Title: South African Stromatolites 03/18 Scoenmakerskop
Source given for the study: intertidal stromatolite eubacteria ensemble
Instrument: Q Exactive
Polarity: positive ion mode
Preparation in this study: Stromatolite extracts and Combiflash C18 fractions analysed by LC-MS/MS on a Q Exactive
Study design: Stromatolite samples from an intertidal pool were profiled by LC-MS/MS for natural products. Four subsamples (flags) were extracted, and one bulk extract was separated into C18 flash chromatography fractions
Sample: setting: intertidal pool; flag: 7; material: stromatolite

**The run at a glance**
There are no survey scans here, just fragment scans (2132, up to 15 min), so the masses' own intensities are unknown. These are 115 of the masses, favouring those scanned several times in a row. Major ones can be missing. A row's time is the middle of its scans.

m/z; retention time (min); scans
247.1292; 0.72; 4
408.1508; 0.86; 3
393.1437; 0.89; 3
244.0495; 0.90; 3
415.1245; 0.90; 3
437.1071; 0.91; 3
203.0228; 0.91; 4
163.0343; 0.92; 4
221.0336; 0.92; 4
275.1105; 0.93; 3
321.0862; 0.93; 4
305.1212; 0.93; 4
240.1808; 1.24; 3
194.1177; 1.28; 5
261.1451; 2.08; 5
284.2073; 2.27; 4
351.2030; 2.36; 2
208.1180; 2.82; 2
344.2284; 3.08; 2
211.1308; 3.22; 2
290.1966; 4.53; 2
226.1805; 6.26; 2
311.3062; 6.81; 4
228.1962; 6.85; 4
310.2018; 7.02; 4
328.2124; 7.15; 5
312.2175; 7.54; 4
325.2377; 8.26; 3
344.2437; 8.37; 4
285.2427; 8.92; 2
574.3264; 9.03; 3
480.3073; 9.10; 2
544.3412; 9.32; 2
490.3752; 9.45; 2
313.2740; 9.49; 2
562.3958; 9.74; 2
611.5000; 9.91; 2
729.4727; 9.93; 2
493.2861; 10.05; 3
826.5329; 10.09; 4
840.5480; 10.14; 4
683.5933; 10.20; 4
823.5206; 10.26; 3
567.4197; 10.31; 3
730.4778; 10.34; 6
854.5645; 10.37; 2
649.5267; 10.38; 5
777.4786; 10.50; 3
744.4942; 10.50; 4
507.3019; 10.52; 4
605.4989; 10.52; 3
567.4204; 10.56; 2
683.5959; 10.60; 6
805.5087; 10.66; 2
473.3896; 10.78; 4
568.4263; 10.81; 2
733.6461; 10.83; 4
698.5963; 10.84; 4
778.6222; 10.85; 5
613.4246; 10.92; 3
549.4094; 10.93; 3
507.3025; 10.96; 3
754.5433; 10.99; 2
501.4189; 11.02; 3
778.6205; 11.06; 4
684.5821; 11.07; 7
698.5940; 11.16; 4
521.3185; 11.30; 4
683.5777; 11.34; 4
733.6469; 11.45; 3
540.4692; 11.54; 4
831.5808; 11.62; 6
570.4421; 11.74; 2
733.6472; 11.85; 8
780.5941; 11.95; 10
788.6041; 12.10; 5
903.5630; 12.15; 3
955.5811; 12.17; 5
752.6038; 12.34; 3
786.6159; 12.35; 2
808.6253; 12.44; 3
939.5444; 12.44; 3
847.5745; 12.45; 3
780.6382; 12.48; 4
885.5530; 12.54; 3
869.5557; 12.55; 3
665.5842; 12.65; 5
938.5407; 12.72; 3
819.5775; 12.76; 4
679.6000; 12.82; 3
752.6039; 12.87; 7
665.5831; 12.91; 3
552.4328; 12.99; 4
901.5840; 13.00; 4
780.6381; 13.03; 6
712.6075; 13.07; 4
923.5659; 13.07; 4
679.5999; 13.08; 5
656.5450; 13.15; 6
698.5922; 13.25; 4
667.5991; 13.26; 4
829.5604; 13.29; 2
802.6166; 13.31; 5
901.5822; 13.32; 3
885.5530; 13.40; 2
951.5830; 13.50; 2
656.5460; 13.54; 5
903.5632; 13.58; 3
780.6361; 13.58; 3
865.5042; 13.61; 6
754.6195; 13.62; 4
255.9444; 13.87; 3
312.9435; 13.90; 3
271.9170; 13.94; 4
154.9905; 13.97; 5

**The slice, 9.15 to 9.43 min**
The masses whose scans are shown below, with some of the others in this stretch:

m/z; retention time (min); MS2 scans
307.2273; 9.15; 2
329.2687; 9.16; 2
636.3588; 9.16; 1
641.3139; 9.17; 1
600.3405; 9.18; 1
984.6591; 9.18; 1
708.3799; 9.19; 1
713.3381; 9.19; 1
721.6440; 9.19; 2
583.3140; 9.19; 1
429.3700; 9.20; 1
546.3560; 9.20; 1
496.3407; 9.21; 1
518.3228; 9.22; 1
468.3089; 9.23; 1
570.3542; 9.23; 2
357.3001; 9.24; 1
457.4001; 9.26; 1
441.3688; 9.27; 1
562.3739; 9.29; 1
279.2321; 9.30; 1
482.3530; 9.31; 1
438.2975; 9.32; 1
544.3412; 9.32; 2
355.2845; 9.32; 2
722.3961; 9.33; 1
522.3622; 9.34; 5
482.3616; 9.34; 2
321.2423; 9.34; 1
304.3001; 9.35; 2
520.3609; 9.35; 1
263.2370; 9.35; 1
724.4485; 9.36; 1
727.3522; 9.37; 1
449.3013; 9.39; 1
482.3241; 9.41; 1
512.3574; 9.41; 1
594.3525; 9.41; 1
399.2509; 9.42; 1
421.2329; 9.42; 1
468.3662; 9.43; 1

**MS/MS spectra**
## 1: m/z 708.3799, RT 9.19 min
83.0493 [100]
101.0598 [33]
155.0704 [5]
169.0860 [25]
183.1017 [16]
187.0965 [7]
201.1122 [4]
Ion C33H58NO15+, likely [M+NH4]+ of C33H54O15; structure open. Class: Carboxylic acids and derivatives.
Fragment ions: m/z 83.0493 C5H7O+; m/z 101.0598 C5H9O2+; m/z 155.0704 C8H11O3+; m/z 169.0860 C9H13O3+; m/z 183.1017 C10H15O3+; m/z 187.0965 C9H15O4+; m/z 201.1122 C10H17O4+

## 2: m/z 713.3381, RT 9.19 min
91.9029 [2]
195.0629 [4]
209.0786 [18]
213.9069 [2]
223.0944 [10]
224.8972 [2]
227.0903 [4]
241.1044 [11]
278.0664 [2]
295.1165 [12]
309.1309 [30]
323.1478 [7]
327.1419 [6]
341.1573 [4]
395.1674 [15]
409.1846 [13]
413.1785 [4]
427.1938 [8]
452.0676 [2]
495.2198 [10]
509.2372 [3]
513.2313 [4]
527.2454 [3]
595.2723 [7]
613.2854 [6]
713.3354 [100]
Ion C33H54NaO15+, likely [M+Na]+ of C33H54O15; structure open. Another ion of the same compound would help confirm this.
Fragment ions: m/z 195.0629 C8H12NaO4+; m/z 209.0786 C9H14NaO4+; m/z 223.0944 C10H16NaO4+; m/z 241.1044 C10H18NaO5+; m/z 295.1165 C13H20NaO6+; m/z 309.1309 C14H22NaO6+; m/z 327.1419 C14H24NaO7+; m/z 341.1573 C15H26NaO7+; m/z 395.1674 C18H28NaO8+; m/z 413.1785 C18H30NaO9+; m/z 427.1938 C19H32NaO9+; m/z 495.2198 C23H36NaO10+; m/z 527.2454 C24H40NaO11+ (loss of C9H14O4); m/z 595.2723 C28H44NaO12+ (loss of C5H10O3); m/z 713.3354 precursor

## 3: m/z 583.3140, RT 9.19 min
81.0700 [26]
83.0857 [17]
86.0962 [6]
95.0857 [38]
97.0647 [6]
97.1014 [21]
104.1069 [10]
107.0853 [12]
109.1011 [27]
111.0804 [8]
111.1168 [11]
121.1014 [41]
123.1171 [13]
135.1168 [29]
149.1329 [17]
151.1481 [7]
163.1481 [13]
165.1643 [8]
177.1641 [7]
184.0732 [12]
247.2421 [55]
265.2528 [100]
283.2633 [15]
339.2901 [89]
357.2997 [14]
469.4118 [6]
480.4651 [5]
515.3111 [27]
A weak lead: SQMG 18:1, C27H50O11S, [M+H]+.
Fragment ions: m/z 81.0700 C6H9+; m/z 83.0857 C6H11+; m/z 95.0857 C7H11+; m/z 97.0647 C6H9O+; m/z 97.1014 C7H13+; m/z 107.0853 C8H11+; m/z 109.1011 C8H13+; m/z 111.0804 C7H11O+; m/z 111.1168 C8H15+; m/z 121.1014 C9H13+; m/z 123.1171 C9H15+; m/z 135.1168 C10H15+; m/z 149.1329 C11H17+; m/z 151.1481 C11H19+; m/z 163.1481 C12H19+; m/z 165.1643 C12H21+; m/z 177.1641 C13H21+; m/z 247.2421 C18H31+; m/z 265.2528 C18H33O+; m/z 283.2633 C18H35O2+; m/z 339.2901 C21H39O3+; m/z 357.2997 C21H41O4+

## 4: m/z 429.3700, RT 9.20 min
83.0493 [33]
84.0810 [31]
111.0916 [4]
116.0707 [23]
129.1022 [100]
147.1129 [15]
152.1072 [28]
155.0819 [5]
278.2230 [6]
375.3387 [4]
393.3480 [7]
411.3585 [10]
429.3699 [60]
Ion C24H49N2O4+, likely [M+H]+ of C24H48N2O4; structure open.
Fragment ions: m/z 83.0493 C5H7O+; m/z 84.0810 C5H10N+; m/z 111.0916 C6H11N2+; m/z 116.0707 C5H10NO2+; m/z 129.1022 C6H13N2O+; m/z 147.1129 C6H15N2O2+; m/z 152.1072 C9H14NO+; m/z 155.0819 C7H11N2O2+; m/z 375.3387 C24H43N2O+ (loss of 3 H2O); m/z 393.3480 C24H45N2O2+ (loss of 2 H2O); m/z 411.3585 C24H47N2O3+ (loss of H2O); m/z 429.3699 precursor
Possible structures for C24H48N2O4 [M+H]+ (probability): CCCCCCCCCCCCCCCC(O)CC(=O)NC(CCCCN)C(=O)O (in silico) 0.17; CCCCCCCCCCCCCCCCC(O)CC(=O)NC(CCCN)C(=O)O (in silico) 0.04; not listed 0.79

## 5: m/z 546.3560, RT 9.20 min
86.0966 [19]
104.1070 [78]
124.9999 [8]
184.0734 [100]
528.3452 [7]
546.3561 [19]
Level 3: LPC 20:3 | C28H52NO7P | [M+H]+.
Fragment ions: m/z 86.0966 C5H12N+; m/z 104.1070 C5H14NO+; m/z 124.9999 C2H6O4P+; m/z 184.0734 C5H15NO4P+; m/z 528.3452 C28H51NO6P+ (loss of H2O); m/z 546.3561 precursor

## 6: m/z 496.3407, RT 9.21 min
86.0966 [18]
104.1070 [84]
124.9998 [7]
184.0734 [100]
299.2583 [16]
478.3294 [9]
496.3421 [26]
lysophosphatidylcholine; LPC 16:0; C24H50NO7P; [M+H]+.
Fragment ions: m/z 86.0966 C5H12N+; m/z 104.1070 C5H14NO+; m/z 124.9998 C2H6O4P+; m/z 184.0734 C5H15NO4P+; m/z 299.2583 C18H35O3+ (loss of C6H16NO4P); m/z 478.3294 C24H49NO6P+ (loss of H2O); m/z 496.3421 precursor

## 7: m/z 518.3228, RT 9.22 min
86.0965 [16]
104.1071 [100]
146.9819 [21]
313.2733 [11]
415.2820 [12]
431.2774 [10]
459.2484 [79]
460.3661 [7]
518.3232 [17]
Appears at about the same time as scan 6, and the two masses fit one molecule, C24H50NO7P, as [M+H]+ there and [M+Na]+ here. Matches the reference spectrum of LPC 16:0: C24H50NO7P, ion [M+Na]+. Branching and the place of the chain on the backbone are not determined.
Fragment ions: m/z 86.0965 C5H12N+; m/z 104.1071 C5H14NO+; m/z 146.9819 C2H5NaO4P+; m/z 313.2733 C19H37O3+; m/z 459.2484 C21H41NaO7P+ (loss of C3H9N); m/z 518.3232 precursor

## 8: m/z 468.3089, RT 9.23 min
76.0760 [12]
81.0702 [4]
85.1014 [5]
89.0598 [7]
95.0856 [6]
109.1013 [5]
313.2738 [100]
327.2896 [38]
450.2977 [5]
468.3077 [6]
Lipid: LPE 17:0 (C22H46NO7P, [M+H]+). Branching and the place of the chain on the backbone are not determined.
Fragment ions: m/z 76.0760 C3H10NO+; m/z 81.0702 C6H9+; m/z 85.1014 C6H13+; m/z 89.0598 C4H9O2+; m/z 95.0856 C7H11+; m/z 109.1013 C8H13+; m/z 313.2738 C19H37O3+ (loss of C3H10NO4P); m/z 327.2896 C20H39O3+ (loss of C2H8NO4P); m/z 450.2977 C22H45NO6P+ (loss of H2O); m/z 468.3077 precursor

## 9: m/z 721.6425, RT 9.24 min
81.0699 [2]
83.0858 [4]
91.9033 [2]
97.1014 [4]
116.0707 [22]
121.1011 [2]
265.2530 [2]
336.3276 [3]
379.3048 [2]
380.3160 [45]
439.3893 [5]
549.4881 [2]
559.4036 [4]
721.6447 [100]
Small ions: 116.0707 C5H10NO2+, 97.1014 C7H13+, 83.0858 C6H11+, 81.0699 C6H9+. Formula: undetermined. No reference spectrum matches.

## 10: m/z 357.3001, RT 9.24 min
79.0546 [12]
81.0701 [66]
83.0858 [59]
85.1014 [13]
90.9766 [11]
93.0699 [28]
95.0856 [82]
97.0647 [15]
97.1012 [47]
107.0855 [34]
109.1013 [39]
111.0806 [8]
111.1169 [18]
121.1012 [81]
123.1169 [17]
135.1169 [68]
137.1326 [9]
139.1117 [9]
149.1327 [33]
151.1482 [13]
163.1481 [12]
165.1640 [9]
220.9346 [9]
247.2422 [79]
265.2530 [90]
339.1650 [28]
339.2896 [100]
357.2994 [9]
MG 18:1, C21H40O4, [M+H]+ (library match). The chain is known only by its carbons and double bonds.
Fragment ions: m/z 81.0701 C6H9+; m/z 83.0858 C6H11+; m/z 85.1014 C6H13+; m/z 93.0699 C7H9+; m/z 95.0856 C7H11+; m/z 97.0647 C6H9O+; m/z 97.1012 C7H13+; m/z 107.0855 C8H11+; m/z 109.1013 C8H13+; m/z 111.0806 C7H11O+; m/z 111.1169 C8H15+; m/z 121.1012 C9H13+; m/z 123.1169 C9H15+; m/z 135.1169 C10H15+; m/z 137.1326 C10H17+; m/z 139.1117 C9H15O+; m/z 149.1327 C11H17+; m/z 151.1482 C11H19+; m/z 163.1481 C12H19+; m/z 165.1640 C12H21+ (loss of C9H20O4); m/z 247.2422 C18H31+; m/z 265.2530 C18H33O+ (loss of C3H8O3); m/z 339.2896 C21H39O3+ (loss of H2O); m/z 357.2994 precursor

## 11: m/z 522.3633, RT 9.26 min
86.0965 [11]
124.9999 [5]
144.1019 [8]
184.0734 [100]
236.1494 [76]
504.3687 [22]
Small ions: 144.1019 C7H14NO2+, 86.0965 C5H12N+. Formula: undetermined. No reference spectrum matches.

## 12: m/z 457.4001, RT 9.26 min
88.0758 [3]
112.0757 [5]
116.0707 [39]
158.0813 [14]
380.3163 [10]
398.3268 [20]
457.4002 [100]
Ion formula C26H53N2O4+; adduct and structure open.
Fragment ions: m/z 88.0758 C4H10NO+; m/z 112.0757 C6H10NO+; m/z 116.0707 C5H10NO2+; m/z 158.0813 C7H12NO3+; m/z 380.3163 C23H42NO3+; m/z 398.3268 C23H44NO4+ (loss of C3H9N); m/z 457.4002 precursor

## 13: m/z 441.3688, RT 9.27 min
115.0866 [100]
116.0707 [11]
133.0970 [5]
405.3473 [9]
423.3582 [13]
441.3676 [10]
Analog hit: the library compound | CCCCCCCCCCCCCCCCCC(=O)NC(CCCN)C(=O)O | [M+H]+ | delta +42.0106 | +C2H2O. Ion C25H49N2O4+, neutral C25H48N2O4. The link is tentative.
Fragment ions: m/z 115.0866 C5H11N2O+; m/z 116.0707 C5H10NO2+; m/z 133.0970 C5H13N2O2+; m/z 405.3473 C25H45N2O2+ (loss of 2 H2O); m/z 423.3582 C25H47N2O3+ (loss of H2O); m/z 441.3676 precursor

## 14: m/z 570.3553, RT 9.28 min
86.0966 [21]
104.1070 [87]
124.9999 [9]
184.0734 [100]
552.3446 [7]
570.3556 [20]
Lipid: LPC 22:5 (C30H52NO7P, [M+H]+). The chain is known only by its carbons and double bonds.
Fragment ions: m/z 86.0966 C5H12N+; m/z 104.1070 C5H14NO+; m/z 124.9999 C2H6O4P+; m/z 184.0734 C5H15NO4P+; m/z 552.3446 C30H51NO6P+ (loss of H2O); m/z 570.3556 precursor

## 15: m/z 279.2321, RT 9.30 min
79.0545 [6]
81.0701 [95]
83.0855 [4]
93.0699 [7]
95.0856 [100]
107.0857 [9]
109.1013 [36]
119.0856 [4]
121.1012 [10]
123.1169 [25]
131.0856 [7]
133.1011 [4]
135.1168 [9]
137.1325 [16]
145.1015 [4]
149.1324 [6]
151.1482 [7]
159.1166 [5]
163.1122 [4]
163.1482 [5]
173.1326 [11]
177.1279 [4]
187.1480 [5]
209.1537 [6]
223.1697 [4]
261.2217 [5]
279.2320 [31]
Lipid FA 18:3 (C18H30O2, [M+H]+), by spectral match. Double-bond position and branching are not determined.
Fragment ions: m/z 79.0545 C6H7+; m/z 81.0701 C6H9+ (loss of C12H22O2); m/z 83.0855 C6H11+ (loss of C12H20O2); m/z 93.0699 C7H9+ (loss of C11H22O2); m/z 95.0856 C7H11+ (loss of C11H20O2); m/z 107.0857 C8H11+ (loss of C10H20O2); m/z 109.1013 C8H13+ (loss of C10H18O2); m/z 119.0856 C9H11+ (loss of C9H20O2); m/z 121.1012 C9H13+ (loss of C9H18O2); m/z 123.1169 C9H15+ (loss of C9H16O2); m/z 131.0856 C10H11+; m/z 133.1011 C10H13+ (loss of C8H18O2); m/z 135.1168 C10H15+ (loss of C8H16O2); m/z 137.1325 C10H17+ (loss of C8H14O2); m/z 145.1015 C11H13+; m/z 149.1324 C11H17+ (loss of C7H14O2); m/z 151.1482 C11H19+ (loss of C7H12O2); m/z 163.1122 C11H15O+ (loss of C7H16O); m/z 163.1482 C12H19+ (loss of C6H12O2); m/z 177.1279 C12H17O+ (loss of C6H14O); m/z 209.1537 C13H21O2+ (loss of C5H10); m/z 223.1697 C14H23O2+ (loss of C4H8); m/z 261.2217 C18H29O+ (loss of H2O); m/z 279.2320 precursor

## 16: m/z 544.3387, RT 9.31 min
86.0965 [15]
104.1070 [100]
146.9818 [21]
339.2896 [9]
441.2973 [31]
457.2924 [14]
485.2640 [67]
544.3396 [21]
C26H52NO7P, seen as [M+Na]+: LPC 18:1.
Fragment ions: m/z 86.0965 C5H12N+; m/z 104.1070 C5H14NO+; m/z 146.9818 C2H5NaO4P+; m/z 339.2896 C21H39O3+; m/z 485.2640 C23H43NaO7P+ (loss of C3H9N); m/z 544.3396 precursor

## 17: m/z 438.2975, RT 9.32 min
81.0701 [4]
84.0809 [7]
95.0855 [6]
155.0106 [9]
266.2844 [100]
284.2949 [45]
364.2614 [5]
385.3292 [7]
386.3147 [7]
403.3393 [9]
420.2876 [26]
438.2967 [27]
Tentative: LPE O-16:1 (C21H44NO6P, [M+H]+).
Fragment ions: m/z 81.0701 C6H9+; m/z 84.0809 C5H10N+; m/z 95.0855 C7H11+; m/z 155.0106 C3H8O5P+; m/z 266.2844 C18H36N+ (loss of C3H9O6P); m/z 284.2949 C18H38NO+ (loss of C3H7O5P); m/z 364.2614 C18H39NO4P+ (loss of C3H6O2); m/z 420.2876 C21H43NO5P+ (loss of H2O); m/z 438.2967 precursor

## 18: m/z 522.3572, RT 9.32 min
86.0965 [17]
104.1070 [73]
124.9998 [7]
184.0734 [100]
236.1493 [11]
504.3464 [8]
lysophosphatidylcholine; LPC 18:1; C26H52NO7P; [M+H]+.
Fragment ions: m/z 86.0965 C5H12N+; m/z 104.1070 C5H14NO+; m/z 124.9998 C2H6O4P+; m/z 184.0734 C5H15NO4P+; m/z 504.3464 C26H51NO6P+ (loss of H2O)

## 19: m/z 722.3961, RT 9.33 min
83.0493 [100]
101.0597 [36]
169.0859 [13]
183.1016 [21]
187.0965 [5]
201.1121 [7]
Ion C34H60NO15+, likely [M+NH4]+ of C34H56O15; structure open.
Fragment ions: m/z 83.0493 C5H7O+; m/z 101.0597 C5H9O2+; m/z 169.0859 C9H13O3+; m/z 183.1016 C10H15O3+; m/z 187.0965 C9H15O4+; m/z 201.1121 C10H17O4+

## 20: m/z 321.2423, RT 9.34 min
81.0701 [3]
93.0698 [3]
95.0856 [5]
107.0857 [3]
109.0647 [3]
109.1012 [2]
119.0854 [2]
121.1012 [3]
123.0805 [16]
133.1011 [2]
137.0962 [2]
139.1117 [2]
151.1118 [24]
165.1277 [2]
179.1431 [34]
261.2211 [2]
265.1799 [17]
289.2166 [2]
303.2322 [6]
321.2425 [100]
Ion formula C20H33O3+; adduct and structure open.
Fragment ions: m/z 81.0701 C6H9+; m/z 93.0698 C7H9+; m/z 95.0856 C7H11+; m/z 107.0857 C8H11+; m/z 109.0647 C7H9O+; m/z 109.1012 C8H13+; m/z 119.0854 C9H11+; m/z 121.1012 C9H13+; m/z 123.0805 C8H11O+ (loss of C12H22O2); m/z 133.1011 C10H13+ (loss of C10H20O3); m/z 137.0962 C9H13O+ (loss of C11H20O2); m/z 139.1117 C9H15O+ (loss of C11H18O2); m/z 151.1118 C10H15O+ (loss of C10H18O2); m/z 165.1277 C11H17O+ (loss of C9H16O2); m/z 179.1431 C12H19O+ (loss of C8H14O2); m/z 261.2211 C18H29O+ (loss of C2H4O2); m/z 265.1799 C16H25O3+ (loss of C4H8); m/z 289.2166 C19H29O2+ (loss of CH4O); m/z 303.2322 C20H31O2+ (loss of H2O); m/z 321.2425 precursor

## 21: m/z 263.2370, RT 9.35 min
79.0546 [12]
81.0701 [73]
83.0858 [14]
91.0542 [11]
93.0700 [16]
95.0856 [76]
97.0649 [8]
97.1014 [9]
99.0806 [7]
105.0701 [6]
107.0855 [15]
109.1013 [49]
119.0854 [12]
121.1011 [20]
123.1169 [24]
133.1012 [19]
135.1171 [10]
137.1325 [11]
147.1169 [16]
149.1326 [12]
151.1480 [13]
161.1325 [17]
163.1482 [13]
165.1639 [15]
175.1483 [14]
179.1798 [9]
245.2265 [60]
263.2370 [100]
Ion formula C18H31O+; adduct and structure open.
Fragment ions: m/z 79.0546 C6H7+ (loss of C12H24O); m/z 81.0701 C6H9+ (loss of C12H22O); m/z 83.0858 C6H11+ (loss of C12H20O); m/z 91.0542 C7H7+ (loss of C11H24O); m/z 93.0700 C7H9+ (loss of C11H22O); m/z 95.0856 C7H11+ (loss of C11H20O); m/z 97.0649 C6H9O+ (loss of C12H22); m/z 97.1014 C7H13+ (loss of C11H18O); m/z 99.0806 C6H11O+ (loss of C12H20); m/z 105.0701 C8H9+ (loss of C10H22O); m/z 107.0855 C8H11+ (loss of C10H20O); m/z 109.1013 C8H13+ (loss of C10H18O); m/z 119.0854 C9H11+ (loss of C9H20O); m/z 121.1011 C9H13+ (loss of C9H18O); m/z 123.1169 C9H15+ (loss of C9H16O); m/z 133.1012 C10H13+ (loss of C8H18O); m/z 135.1171 C10H15+ (loss of C8H16O); m/z 137.1325 C10H17+ (loss of C8H14O); m/z 147.1169 C11H15+ (loss of C7H16O); m/z 149.1326 C11H17+ (loss of C7H14O); m/z 151.1480 C11H19+ (loss of C7H12O); m/z 161.1325 C12H17+ (loss of C6H14O); m/z 163.1482 C12H19+ (loss of C6H12O); m/z 165.1639 C12H21+ (loss of C6H10O); m/z 175.1483 C13H19+ (loss of C5H12O); m/z 179.1798 C13H23+ (loss of C5H8O); m/z 245.2265 C18H29+ (loss of H2O); m/z 263.2370 precursor

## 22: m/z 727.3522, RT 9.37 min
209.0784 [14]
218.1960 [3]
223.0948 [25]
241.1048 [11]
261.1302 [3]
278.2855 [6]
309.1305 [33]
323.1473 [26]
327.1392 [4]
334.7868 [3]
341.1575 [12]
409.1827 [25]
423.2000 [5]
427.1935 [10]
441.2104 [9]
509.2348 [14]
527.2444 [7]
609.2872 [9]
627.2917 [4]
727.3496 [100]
Comes out with scan 19, and together they fit one molecule, C34H56O15, as [M+NH4]+ there and [M+Na]+ here. That would make the ion C34H56NaO15+.
Fragment ions: m/z 209.0784 C9H14NaO4+; m/z 223.0948 C10H16NaO4+; m/z 241.1048 C10H18NaO5+; m/z 261.1302 C10H22NaO6+; m/z 309.1305 C14H22NaO6+; m/z 323.1473 C15H24NaO6+; m/z 327.1392 C23H19O2+; m/z 341.1575 C15H26NaO7+; m/z 409.1827 C19H30NaO8+; m/z 427.1935 C19H32NaO9+; m/z 509.2348 C24H38NaO10+; m/z 527.2444 C24H40NaO11+; m/z 609.2872 C29H46NaO12+ (loss of C5H10O3); m/z 727.3496 precursor

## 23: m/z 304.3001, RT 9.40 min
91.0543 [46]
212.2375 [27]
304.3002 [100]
Benzododecinium, CCCCCCCCCCCC[N+](C)(C)Cc1ccccc1 or a close isomer (C21H38N, [M]+).
Fragment ions: m/z 91.0543 C7H7+; m/z 212.2375 C14H30N+ (loss of C7H8); m/z 304.3002 precursor
Possible structures for C21H38N [M]+ (probability): Benzododecinium, CCCCCCCCCCCC[N+](C)(C)Cc1ccccc1 0.49; not listed 0.51

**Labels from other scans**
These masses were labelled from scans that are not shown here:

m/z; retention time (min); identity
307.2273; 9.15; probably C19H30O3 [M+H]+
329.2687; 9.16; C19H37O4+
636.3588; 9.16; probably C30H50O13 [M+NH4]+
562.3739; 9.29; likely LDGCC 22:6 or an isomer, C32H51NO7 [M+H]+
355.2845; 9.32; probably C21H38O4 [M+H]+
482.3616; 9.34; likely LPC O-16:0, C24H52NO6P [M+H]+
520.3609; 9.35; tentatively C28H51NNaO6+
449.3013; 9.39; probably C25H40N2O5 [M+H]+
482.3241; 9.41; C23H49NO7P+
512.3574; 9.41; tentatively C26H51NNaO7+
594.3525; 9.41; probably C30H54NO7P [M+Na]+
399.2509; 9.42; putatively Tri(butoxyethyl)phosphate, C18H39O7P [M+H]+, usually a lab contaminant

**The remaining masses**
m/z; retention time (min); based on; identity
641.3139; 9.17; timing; probably [M+Na]+ of the molecule that gives 636.3588 (C30H50O13)
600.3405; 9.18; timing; probably [M+NH4]+ of the molecule that gives 583.3140 (tentatively SQMG 18:1)
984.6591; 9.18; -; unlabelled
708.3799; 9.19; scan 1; probably C33H54O15 [M+NH4]+
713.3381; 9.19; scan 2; probably C33H54O15 [M+Na]+
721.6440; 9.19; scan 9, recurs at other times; unlabelled (perhaps background, or a peak's tail)
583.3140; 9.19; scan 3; tentatively SQMG 18:1, C27H50O11S [M+H]+
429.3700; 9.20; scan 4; probably C24H48N2O4 [M+H]+
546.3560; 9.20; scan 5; LPC 20:3, C28H52NO7P [M+H]+
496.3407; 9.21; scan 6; LPC 16:0, C24H50NO7P [M+H]+
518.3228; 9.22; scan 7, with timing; probably [M+Na]+ of the molecule that gives 496.3407 (LPC 16:0)
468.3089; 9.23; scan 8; LPE 17:0, C22H46NO7P [M+H]+
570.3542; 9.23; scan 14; LPC 22:5, C30H52NO7P [M+H]+
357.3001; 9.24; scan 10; putatively MG 18:1, C21H40O4 [M+H]+
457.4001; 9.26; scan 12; C26H53N2O4+
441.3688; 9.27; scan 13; probably C25H48N2O4 [M+H]+
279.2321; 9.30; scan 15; putatively FA 18:3, C18H30O2 [M+H]+
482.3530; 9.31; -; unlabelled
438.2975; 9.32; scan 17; tentatively LPE O-16:1 or an isomer, C21H44NO6P [M+H]+
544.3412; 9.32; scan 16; putatively LPC 18:1, C26H52NO7P [M+Na]+
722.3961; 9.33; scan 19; probably C34H56O15 [M+NH4]+
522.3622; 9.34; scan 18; LPC 18:1, C26H52NO7P [M+H]+
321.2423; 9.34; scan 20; C20H33O3+
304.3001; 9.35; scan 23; Benzododecinium or an isomer, C21H38N [M]+, usually a lab contaminant
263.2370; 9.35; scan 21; C18H31O+
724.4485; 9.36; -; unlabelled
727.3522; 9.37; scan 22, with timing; probably [M+Na]+ of the molecule that gives 722.3961 (C34H56O15)
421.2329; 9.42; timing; probably [M+Na]+ of the molecule that gives 399.2509 (putatively Tri(butoxyethyl)phosphate), usually a lab contaminant
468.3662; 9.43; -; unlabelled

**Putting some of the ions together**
- At 9.16 min, 2 masses probably come from one molecule, C30H50O13: 636.3588 [M+NH4]+ and 641.3139 [M+Na]+.
- At 9.19 min, 2 masses probably come from one molecule, tentatively SQMG 18:1 (C27H50O11S): 583.3140 [M+H]+ and 600.3405 [M+NH4]+.
- At 9.21 min, 2 masses probably come from one molecule, LPC 16:0 (C24H50NO7P): 496.3407 [M+H]+ and 518.3228 [M+Na]+.
- At 9.33 min, 2 masses probably come from one molecule, C34H56O15: 722.3961 [M+NH4]+ and 727.3522 [M+Na]+.
- At 9.42 min, 2 masses probably come from one molecule, putatively Tri(butoxyethyl)phosphate (C18H39O7P), usually a lab contaminant: 399.2509 [M+H]+ and 421.2329 [M+Na]+.